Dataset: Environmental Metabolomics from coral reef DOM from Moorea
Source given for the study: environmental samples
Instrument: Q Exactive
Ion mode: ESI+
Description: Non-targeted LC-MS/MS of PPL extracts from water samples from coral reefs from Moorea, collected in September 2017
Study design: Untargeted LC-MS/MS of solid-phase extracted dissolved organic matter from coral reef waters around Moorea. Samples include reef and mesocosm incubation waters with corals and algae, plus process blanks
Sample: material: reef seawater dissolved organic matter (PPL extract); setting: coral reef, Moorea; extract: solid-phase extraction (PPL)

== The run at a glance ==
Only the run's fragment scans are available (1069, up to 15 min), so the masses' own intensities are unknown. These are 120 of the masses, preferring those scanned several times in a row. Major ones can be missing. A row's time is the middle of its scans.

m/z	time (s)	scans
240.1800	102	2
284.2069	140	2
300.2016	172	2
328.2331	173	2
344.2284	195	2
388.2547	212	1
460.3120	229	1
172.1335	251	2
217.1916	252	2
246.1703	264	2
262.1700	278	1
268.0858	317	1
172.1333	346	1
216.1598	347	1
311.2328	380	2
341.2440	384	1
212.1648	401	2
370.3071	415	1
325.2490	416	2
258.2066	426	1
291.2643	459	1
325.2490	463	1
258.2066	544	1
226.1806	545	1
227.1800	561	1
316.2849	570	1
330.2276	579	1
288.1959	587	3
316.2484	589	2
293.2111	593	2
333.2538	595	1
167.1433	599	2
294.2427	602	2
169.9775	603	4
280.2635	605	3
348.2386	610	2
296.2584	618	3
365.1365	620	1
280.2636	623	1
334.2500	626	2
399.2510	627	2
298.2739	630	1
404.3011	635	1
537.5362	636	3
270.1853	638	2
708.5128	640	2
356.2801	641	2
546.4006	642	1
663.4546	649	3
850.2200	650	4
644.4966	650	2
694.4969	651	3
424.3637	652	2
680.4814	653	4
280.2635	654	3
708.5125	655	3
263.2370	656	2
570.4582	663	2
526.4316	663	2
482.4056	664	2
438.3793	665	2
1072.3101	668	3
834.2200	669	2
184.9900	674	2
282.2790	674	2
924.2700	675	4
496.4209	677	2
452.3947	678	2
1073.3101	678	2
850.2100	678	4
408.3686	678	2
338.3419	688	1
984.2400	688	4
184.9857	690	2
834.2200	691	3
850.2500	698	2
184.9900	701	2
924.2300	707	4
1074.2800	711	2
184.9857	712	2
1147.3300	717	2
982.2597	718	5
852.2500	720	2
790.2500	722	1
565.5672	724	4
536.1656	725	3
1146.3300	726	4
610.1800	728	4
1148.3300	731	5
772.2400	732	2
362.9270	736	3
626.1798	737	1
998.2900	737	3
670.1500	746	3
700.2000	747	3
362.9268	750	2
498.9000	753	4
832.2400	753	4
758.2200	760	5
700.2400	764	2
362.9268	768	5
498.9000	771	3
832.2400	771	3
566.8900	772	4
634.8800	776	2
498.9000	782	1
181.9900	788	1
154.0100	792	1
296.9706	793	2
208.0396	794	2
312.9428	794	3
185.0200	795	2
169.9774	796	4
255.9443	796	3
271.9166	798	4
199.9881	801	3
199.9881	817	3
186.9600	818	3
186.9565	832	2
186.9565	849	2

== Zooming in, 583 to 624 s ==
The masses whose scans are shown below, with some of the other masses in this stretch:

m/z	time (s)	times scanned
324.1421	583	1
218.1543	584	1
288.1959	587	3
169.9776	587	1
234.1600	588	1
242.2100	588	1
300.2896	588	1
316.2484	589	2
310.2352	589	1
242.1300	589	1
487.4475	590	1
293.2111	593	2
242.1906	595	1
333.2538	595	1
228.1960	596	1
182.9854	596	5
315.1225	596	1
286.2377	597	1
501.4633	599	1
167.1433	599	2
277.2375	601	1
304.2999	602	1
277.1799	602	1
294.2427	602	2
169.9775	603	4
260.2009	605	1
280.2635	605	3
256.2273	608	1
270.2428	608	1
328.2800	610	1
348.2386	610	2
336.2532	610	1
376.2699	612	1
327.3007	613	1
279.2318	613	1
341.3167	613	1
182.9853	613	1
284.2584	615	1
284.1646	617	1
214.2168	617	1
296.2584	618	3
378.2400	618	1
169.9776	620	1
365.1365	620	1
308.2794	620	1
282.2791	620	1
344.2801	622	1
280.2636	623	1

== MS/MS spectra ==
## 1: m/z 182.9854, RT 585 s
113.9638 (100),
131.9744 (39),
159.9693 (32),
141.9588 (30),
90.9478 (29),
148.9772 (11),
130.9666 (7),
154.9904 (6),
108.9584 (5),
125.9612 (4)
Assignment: Reads as iron adduct ion (FeC5H7N2O2+).

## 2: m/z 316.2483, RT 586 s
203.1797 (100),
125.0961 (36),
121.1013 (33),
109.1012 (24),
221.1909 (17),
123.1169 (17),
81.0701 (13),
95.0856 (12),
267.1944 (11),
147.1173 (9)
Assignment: Ion formula C17H34NO4+; adduct and structure open.
Peak formulas, by exact mass:
  81.0701 C6H9+
  95.0856 C7H11+
  109.1012 C8H13+
  121.1013 C9H13+
  123.1169 C9H15+
  125.0961 C8H13O+
  147.1173 C11H15+
  203.1797 C15H23+
  221.1909 C15H25O+

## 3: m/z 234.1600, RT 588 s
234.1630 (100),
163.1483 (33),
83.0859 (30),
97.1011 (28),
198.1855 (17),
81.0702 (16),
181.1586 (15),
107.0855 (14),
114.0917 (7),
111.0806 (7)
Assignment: Candidate ion formulas, none certain: C13H20N3O+, score 0.75. Top candidate: [M+H]+ of C13H19N3O. Assuming C13H20N3O+: assigned product ions: 163.1483 C12H19+, 114.0917 C6H12NO+, 111.0806 C7H11O+, 107.0855 C8H11+, 97.1011 C7H13+, 83.0859 C6H11+, 81.0702 C6H9+.

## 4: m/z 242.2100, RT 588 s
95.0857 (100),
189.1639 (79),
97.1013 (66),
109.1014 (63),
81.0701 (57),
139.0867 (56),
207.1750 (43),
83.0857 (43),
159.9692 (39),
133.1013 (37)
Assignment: Fragments with one fitting formula: 109.1014 C8H13+, 97.1013 C7H13+, 95.0857 C7H11+, 83.0857 C6H11+, 81.0701 C6H9+.

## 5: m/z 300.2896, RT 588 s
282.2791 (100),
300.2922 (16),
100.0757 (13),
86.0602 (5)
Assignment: A weak lead: SPB 18:1;O2, C18H37NO2, [M+H]+.
Peak formulas, by exact mass:
  86.0602 C4H8NO+
  100.0757 C5H10NO+
  282.2791 C18H36NO+ (loss of H2O)
  300.2922 precursor

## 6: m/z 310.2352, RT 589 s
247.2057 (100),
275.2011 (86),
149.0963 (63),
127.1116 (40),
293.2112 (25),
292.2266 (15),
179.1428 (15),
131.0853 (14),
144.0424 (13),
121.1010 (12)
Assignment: Ion formula C16H33NNaO3+; adduct and structure open. Another ion of the same compound would help confirm this.

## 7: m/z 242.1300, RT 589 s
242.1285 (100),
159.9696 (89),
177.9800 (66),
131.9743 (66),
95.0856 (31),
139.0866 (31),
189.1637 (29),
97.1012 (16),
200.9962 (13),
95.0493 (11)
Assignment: Fragments with one fitting formula: 97.1012 C7H13+, 95.0856 C7H11+, 95.0493 C6H7O+.

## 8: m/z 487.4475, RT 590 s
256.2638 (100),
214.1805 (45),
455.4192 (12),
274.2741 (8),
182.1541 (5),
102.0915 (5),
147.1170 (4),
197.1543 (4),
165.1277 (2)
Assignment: Tentative composition C28H59N2O4+.
Peak formulas, by exact mass:
  102.0915 C5H12NO+
  147.1170 C11H15+
  182.1541 C11H20NO+
  214.1805 C12H24NO2+
  256.2638 C16H34NO+
  274.2741 C16H36NO2+

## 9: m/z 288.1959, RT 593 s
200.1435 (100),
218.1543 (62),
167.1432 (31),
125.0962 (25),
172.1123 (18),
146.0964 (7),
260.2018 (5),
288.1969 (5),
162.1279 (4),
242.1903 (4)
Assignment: Ion formula C18H26NO2+; adduct and structure open.
Peak formulas, by exact mass:
  125.0962 C8H13O+
  146.0964 C10H12N+
  162.1279 C11H16N+
  167.1432 C11H19O+
  172.1123 C12H14N+
  200.1435 C14H18N+ (loss of C4H8O2)
  218.1543 C14H20NO+ (loss of C4H6O)
  260.2018 C17H26NO+ (loss of CO)
  288.1969 precursor

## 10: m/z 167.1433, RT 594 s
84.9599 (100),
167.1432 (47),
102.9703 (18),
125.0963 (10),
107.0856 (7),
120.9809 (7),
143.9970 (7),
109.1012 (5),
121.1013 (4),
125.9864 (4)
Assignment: Ion formula C11H19O+; adduct and structure open. Much of the strong signal is not assigned to this ion.

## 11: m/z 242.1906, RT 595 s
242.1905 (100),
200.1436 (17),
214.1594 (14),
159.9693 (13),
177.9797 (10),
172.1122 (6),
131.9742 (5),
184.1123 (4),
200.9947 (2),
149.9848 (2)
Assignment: Precursor loses C2H4 to 214.1594, C3H6 to 200.1436. Fragments with one fitting formula: 172.1122 C12H14N+.

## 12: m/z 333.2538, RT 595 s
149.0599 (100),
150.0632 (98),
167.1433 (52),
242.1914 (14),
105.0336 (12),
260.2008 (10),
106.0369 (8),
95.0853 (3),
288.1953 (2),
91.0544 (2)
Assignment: Precursor loses C3H9NO2 to 242.1914. Fragments with one fitting formula: 167.1433 C11H19O+.

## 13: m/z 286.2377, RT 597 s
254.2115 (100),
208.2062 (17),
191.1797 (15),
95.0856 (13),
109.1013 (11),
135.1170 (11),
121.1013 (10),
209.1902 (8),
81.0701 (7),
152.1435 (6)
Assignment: C16H32NO3+; most likely C16H31NO3 as [M+H]+. No structure assigned.
Peak formulas, by exact mass:
  81.0701 C6H9+
  95.0856 C7H11+
  109.1013 C8H13+
  121.1013 C9H13+
  135.1170 C10H15+
  152.1435 C10H18N+
  191.1797 C14H23+
  208.2062 C14H26N+ (loss of C2H6O3)
  209.1902 C14H25O+ (loss of C2H7NO2)
  254.2115 C15H28NO2+ (loss of CH4O)

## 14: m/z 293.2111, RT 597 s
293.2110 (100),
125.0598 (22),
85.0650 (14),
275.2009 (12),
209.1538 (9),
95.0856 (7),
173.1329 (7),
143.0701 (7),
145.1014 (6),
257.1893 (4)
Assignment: Ion formula C18H29O3+; adduct and structure open.
Peak formulas, by exact mass:
  85.0650 C5H9O+
  95.0856 C7H11+
  125.0598 C7H9O2+
  143.0701 C7H11O3+
  145.1014 C11H13+
  173.1329 C13H17+
  209.1538 C13H21O2+ (loss of C5H8O)
  257.1893 C18H25O+ (loss of 2 H2O)
  275.2009 C18H27O2+ (loss of H2O)
  293.2110 precursor

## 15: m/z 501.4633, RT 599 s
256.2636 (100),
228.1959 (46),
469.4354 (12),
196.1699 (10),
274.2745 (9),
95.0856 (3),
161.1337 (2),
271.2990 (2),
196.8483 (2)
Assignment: Candidate ion formulas, none certain: C29H61N2O4+, score 0.45.

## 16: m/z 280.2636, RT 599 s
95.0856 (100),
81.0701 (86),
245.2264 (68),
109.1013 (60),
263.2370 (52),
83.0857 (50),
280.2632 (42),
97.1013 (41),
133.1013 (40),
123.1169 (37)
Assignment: Ion formula C18H34NO+; adduct and structure open. Class: Fatty Acyls.
Peak formulas, by exact mass:
  81.0701 C6H9+
  83.0857 C6H11+
  95.0856 C7H11+
  97.1013 C7H13+
  109.1013 C8H13+
  123.1169 C9H15+
  133.1013 C10H13+
  245.2264 C18H29+ (loss of H2O + NH3)
  263.2370 C18H31O+ (loss of NH3)
  280.2632 precursor

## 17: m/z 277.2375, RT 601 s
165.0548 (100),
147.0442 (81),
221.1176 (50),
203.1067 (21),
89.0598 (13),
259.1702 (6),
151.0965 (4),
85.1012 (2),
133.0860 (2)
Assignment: Ion formula C15H33O4+; adduct and structure open. Much of the strong signal is not assigned to this ion.

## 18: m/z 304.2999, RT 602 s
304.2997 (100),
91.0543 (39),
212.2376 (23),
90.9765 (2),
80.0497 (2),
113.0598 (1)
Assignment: Benzododecinium, CCCCCCCCCCCC[N+](C)(C)Cc1ccccc1 or a close isomer (C21H38N, [M]+). Class: Benzene and substituted derivatives.
Peak formulas, by exact mass:
  80.0497 C5H6N+
  91.0543 C7H7+
  212.2376 C14H30N+ (loss of C7H8)
  304.2997 precursor

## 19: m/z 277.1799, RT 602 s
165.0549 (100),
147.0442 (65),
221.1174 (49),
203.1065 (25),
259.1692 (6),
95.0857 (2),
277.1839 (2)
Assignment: Ion formula C17H25O3+; adduct and structure open. Class: Cinnamic acids and derivatives.
Peak formulas, by exact mass:
  147.0442 C9H7O2+
  165.0549 C9H9O3+
  203.1065 C13H15O2+ (loss of C4H10O)
  221.1174 C13H17O3+ (loss of C4H8)
  259.1692 C17H23O2+ (loss of H2O)

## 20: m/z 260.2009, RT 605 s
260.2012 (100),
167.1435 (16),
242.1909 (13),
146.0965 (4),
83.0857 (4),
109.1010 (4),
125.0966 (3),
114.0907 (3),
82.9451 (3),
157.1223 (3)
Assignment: Ion formula C17H26NO+; adduct and structure open.
Peak formulas, by exact mass:
  83.0857 C6H11+
  109.1010 C8H13+
  114.0907 C6H12NO+
  125.0966 C8H13O+
  146.0965 C10H12N+
  167.1435 C11H19O+ (loss of C6H7N)
  242.1909 C17H24N+ (loss of H2O)
  260.2012 precursor

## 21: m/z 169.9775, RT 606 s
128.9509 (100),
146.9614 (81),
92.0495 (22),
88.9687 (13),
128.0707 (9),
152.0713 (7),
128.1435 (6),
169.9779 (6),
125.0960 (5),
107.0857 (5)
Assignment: Reads as inorganic or metal-containing ion.

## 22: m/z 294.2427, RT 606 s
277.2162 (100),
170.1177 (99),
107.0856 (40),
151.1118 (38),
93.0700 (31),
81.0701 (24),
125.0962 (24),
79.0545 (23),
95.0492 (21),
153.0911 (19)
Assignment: Ion formula C18H32NO2+; adduct and structure open.
Peak formulas, by exact mass:
  79.0545 C6H7+
  81.0701 C6H9+
  93.0700 C7H9+
  95.0492 C6H7O+
  107.0856 C8H11+
  125.0962 C8H13O+
  151.1118 C10H15O+
  153.0911 C9H13O2+
  170.1177 C9H16NO2+
  277.2162 C18H29O2+ (loss of NH3)

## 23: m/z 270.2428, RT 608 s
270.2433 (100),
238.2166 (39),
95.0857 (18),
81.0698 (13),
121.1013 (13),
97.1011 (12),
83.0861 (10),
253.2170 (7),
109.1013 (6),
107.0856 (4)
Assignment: C16H32NO2+; most likely C16H31NO2 as [M+H]+. No structure assigned.
Possible structures for C16H31NO2 [M+H]+ (probability):
  COC(=O)CCCCCCCC=CCCCCCN (in silico): 0.11
  not listed: 0.89
Peak formulas, by exact mass:
  81.0698 C6H9+
  83.0861 C6H11+
  95.0857 C7H11+
  97.1011 C7H13+
  107.0856 C8H11+
  109.1013 C8H13+
  121.1013 C9H13+
  238.2166 C15H28NO+ (loss of CH4O)
  253.2170 C16H29O2+ (loss of NH3)
  270.2433 precursor

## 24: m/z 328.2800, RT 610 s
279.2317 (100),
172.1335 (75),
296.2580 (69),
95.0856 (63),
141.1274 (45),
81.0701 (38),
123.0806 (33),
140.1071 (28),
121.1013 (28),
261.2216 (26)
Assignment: Fragments with one fitting formula: 123.0806 C8H11O+, 121.1013 C9H13+, 95.0856 C7H11+, 81.0701 C6H9+.

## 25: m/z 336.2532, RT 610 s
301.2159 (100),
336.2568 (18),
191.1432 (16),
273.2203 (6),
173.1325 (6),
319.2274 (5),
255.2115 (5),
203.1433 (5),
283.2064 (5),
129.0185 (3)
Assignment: C20H34NO3+; most likely C20H30O3 as [M+NH4]+. No structure assigned.
Possible structures for C20H30O3 [M+NH4]+ (probability):
  15-deoxy--delta12,14-Prostaglandin A1, CCCCCC=CC=C1C=CC(=O)C1CCCCCCC(=O)O: 0.06
  CCCCCC=CC=C1C(=O)CCC1CC=CCCCC(=O)O: 0.04
  not listed: 0.90
Peak formulas, by exact mass:
  173.1325 C13H17+
  191.1432 C13H19O+
  203.1433 C14H19O+
  255.2115 C19H27+
  283.2064 C20H27O+ (loss of 2 H2O + NH3)
  301.2159 C20H29O2+ (loss of H2O + NH3)
  319.2274 C20H31O3+ (loss of NH3)
  336.2568 precursor

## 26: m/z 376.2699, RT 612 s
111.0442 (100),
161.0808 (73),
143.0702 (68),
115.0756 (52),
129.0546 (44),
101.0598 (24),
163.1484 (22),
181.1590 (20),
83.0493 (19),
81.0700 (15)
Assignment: C19H38NO6+; most likely C19H34O6 as [M+NH4]+. No structure assigned. Class: Fatty Acyls.
Peak formulas, by exact mass:
  81.0700 C6H9+
  83.0493 C5H7O+
  101.0598 C5H9O2+
  111.0442 C6H7O2+
  115.0756 C6H11O2+
  129.0546 C6H9O3+
  143.0702 C7H11O3+
  161.0808 C7H13O4+
  163.1484 C12H19+
  181.1590 C12H21O+

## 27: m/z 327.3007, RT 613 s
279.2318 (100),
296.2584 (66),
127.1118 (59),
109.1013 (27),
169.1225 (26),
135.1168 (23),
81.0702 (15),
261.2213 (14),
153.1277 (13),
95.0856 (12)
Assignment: Precursor loses CH5N to 296.2584. Fragments with one fitting formula: 169.1225 C10H17O2+, 153.1277 C10H17O+, 135.1168 C10H15+, 127.1118 C8H15O+, 109.1013 C8H13+, 95.0856 C7H11+, 81.0702 C6H9+. Candidate ion formulas, none certain: C19H39N2O2+, score 0.16.

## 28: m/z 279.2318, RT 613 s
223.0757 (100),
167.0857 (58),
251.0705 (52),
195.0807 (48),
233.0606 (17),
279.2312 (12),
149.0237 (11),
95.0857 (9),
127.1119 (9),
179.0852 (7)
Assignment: Ion formula C18H31O2+; adduct and structure open. A better scan would help confirm this. Much of the strong signal is not assigned to this ion.

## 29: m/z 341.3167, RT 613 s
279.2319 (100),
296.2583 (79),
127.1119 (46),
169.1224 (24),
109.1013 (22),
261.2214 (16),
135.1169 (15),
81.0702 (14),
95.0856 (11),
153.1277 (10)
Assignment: Tentative composition C20H41N2O2+.
Peak formulas, by exact mass:
  81.0702 C6H9+
  95.0856 C7H11+
  109.1013 C8H13+
  127.1119 C8H15O+
  135.1169 C10H15+
  153.1277 C10H17O+
  169.1224 C10H17O2+
  296.2583 C18H34NO2+ (loss of C2H7N)

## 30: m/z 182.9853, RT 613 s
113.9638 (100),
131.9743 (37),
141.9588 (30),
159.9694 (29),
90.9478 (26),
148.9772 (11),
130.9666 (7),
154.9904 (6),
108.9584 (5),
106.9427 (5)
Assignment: Reads as iron adduct ion (FeC5H7N2O2+).

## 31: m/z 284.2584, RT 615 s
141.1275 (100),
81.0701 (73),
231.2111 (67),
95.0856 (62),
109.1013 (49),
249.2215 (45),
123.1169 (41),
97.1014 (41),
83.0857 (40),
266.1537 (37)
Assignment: Ion formula C17H34NO2+; adduct and structure open.
Peak formulas, by exact mass:
  81.0701 C6H9+
  83.0857 C6H11+
  95.0856 C7H11+
  97.1014 C7H13+
  109.1013 C8H13+
  123.1169 C9H15+
  141.1275 C9H17O+
  231.2111 C17H27+ (loss of 2 H2O + NH3)
  249.2215 C17H29O+ (loss of H2O + NH3)

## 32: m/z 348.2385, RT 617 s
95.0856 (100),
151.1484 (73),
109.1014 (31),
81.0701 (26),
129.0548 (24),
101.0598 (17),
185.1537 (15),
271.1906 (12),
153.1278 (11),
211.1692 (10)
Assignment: C17H34NO6+; most likely C17H30O6 as [M+NH4]+. No structure assigned.
Possible structures for C17H30O6 [M+NH4]+ (probability):
  (3,7-diacetyloxy-2,8-dimethylnonan-5-yl) acetate, CC(=O)OC(CC(OC(C)=O)C(C)C)CC(OC(C)=O)C(C)C: 0.11
  2,2-bis(acetyloxymethyl)nonyl acetate, CCCCCCCC(COC(C)=O)(COC(C)=O)COC(C)=O: 0.04
  not listed: 0.85
Peak formulas, by exact mass:
  81.0701 C6H9+
  95.0856 C7H11+
  101.0598 C5H9O2+
  109.1014 C8H13+
  129.0548 C6H9O3+
  151.1484 C11H19+
  153.1278 C10H17O+
  185.1537 C11H21O2+
  211.1692 C13H23O2+
  271.1906 C15H27O4+ (loss of C2H7NO2)

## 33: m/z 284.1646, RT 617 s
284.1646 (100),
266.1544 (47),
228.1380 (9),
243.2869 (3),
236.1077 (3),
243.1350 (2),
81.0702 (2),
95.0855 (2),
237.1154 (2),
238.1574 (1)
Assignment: C18H22NO2+; most likely C18H21NO2 as [M+H]+. No structure assigned.
Peak formulas, by exact mass:
  228.1380 C15H18NO+ (loss of C3H4O)
  236.1077 C16H14NO+
  266.1544 C18H20NO+ (loss of H2O)
  284.1646 precursor

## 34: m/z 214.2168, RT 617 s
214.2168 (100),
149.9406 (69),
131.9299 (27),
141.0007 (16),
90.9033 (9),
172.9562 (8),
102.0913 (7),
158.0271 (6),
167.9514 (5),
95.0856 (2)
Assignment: Reads as inorganic or metal-containing ion.

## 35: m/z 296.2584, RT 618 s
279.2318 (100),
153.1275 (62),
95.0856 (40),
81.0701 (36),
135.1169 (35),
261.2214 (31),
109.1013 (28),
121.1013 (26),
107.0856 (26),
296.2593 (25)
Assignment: Ion formula C18H34NO2+; adduct and structure open.
Peak formulas, by exact mass:
  81.0701 C6H9+
  95.0856 C7H11+
  107.0856 C8H11+
  109.1013 C8H13+
  121.1013 C9H13+
  135.1169 C10H15+
  153.1275 C10H17O+
  261.2214 C18H29O+ (loss of H2O + NH3)
  279.2318 C18H31O2+ (loss of NH3)
  296.2593 precursor

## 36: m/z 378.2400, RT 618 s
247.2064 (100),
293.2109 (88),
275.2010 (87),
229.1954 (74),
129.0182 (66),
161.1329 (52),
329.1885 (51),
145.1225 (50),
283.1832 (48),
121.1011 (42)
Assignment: Candidate ion formulas, none certain: C18H37NO5P+, score 0.57. Top candidate: [M+H]+ of C18H36NO5P. Assuming C18H37NO5P+: fragments: 329.1885 C17H30O4P+, 275.2010 C18H27O2+, 247.2064 C17H27O+, 229.1954 C17H25+, 161.1329 C12H17+, 145.1225 C8H17O2+, 121.1011 C9H13+.

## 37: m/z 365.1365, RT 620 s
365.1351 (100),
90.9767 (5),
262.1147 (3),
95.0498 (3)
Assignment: Tentative composition C20H22NaO5+. Another ion of the same compound would help confirm this.

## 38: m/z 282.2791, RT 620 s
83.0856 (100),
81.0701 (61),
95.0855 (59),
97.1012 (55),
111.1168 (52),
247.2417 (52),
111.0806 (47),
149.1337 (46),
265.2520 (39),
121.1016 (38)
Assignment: C18H35NO, [M+H]+: FA 18:1 amide or an isomer (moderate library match). Class: fatty acid amide.
Peak formulas, by exact mass:
  81.0701 C6H9+
  83.0856 C6H11+
  95.0855 C7H11+
  97.1012 C7H13+
  111.0806 C7H11O+
  111.1168 C8H15+
  121.1016 C9H13+
  149.1337 C11H17+
  247.2417 C18H31+ (loss of H2O + NH3)
  265.2520 C18H33O+ (loss of NH3)

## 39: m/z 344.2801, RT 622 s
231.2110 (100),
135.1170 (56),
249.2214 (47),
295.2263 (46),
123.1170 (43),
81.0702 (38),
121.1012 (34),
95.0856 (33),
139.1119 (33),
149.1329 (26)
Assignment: C19H38NO4+; most likely C19H34O4 as [M+NH4]+. No structure assigned.
Peak formulas, by exact mass:
  81.0702 C6H9+
  95.0856 C7H11+
  121.1012 C9H13+
  123.1170 C9H15+
  135.1170 C10H15+
  139.1119 C9H15O+
  149.1329 C11H17+
  231.2110 C17H27+
  249.2214 C17H29O+
  295.2263 C18H31O3+

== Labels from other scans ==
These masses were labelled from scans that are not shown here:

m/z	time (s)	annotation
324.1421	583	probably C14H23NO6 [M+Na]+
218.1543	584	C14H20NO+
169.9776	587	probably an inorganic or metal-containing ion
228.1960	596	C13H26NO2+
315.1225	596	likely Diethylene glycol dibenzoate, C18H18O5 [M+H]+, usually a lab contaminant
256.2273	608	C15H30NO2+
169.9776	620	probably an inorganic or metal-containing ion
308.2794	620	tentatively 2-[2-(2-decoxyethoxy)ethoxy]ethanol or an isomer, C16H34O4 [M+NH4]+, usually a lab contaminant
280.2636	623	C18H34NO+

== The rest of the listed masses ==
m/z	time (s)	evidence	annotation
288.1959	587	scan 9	C18H26NO2+
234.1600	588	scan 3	no label
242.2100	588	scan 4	no label
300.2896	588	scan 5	tentatively SPB 18:1;O2, C18H37NO2 [M+H]+
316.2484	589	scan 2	C17H34NO4+
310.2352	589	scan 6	probably C16H33NNaO3+
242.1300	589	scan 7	no label
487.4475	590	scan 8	tentatively C28H59N2O4+
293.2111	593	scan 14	C18H29O3+
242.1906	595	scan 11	no label
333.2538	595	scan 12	no label
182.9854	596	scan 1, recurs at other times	probably an iron adduct ion (perhaps background, or a peak's tail)
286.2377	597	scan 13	probably C16H31NO3 [M+H]+
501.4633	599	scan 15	no label
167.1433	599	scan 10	probably C11H19O+ (the spectrum may be mixed)
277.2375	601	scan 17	probably C15H33O4+ (the spectrum may be mixed)
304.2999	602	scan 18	Benzododecinium or an isomer, C21H38N [M]+, usually a lab contaminant
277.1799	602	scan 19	C17H25O3+
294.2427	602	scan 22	C18H32NO2+
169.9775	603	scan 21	probably an inorganic or metal-containing ion
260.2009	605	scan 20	C17H26NO+
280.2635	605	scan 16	C18H34NO+
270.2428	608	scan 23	probably C16H31NO2 [M+H]+
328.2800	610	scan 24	no label
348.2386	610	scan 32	probably C17H30O6 [M+NH4]+
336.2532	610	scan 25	probably C20H30O3 [M+NH4]+
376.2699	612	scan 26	probably C19H34O6 [M+NH4]+
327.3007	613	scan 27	no label
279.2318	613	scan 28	probably C18H31O2+ (the spectrum may be mixed)
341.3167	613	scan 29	tentatively C20H41N2O2+
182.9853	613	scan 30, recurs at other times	probably an iron adduct ion (perhaps background, or a peak's tail)
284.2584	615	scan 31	C17H34NO2+
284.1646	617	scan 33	probably C18H21NO2 [M+H]+
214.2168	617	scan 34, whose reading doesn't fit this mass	no label
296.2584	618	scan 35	C18H34NO2+
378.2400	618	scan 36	no label
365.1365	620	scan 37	tentatively C20H22NaO5+
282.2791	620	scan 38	tentatively FA 18:1 amide or an isomer, C18H35NO [M+H]+, usually a lab contaminant
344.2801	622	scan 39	probably C19H34O4 [M+NH4]+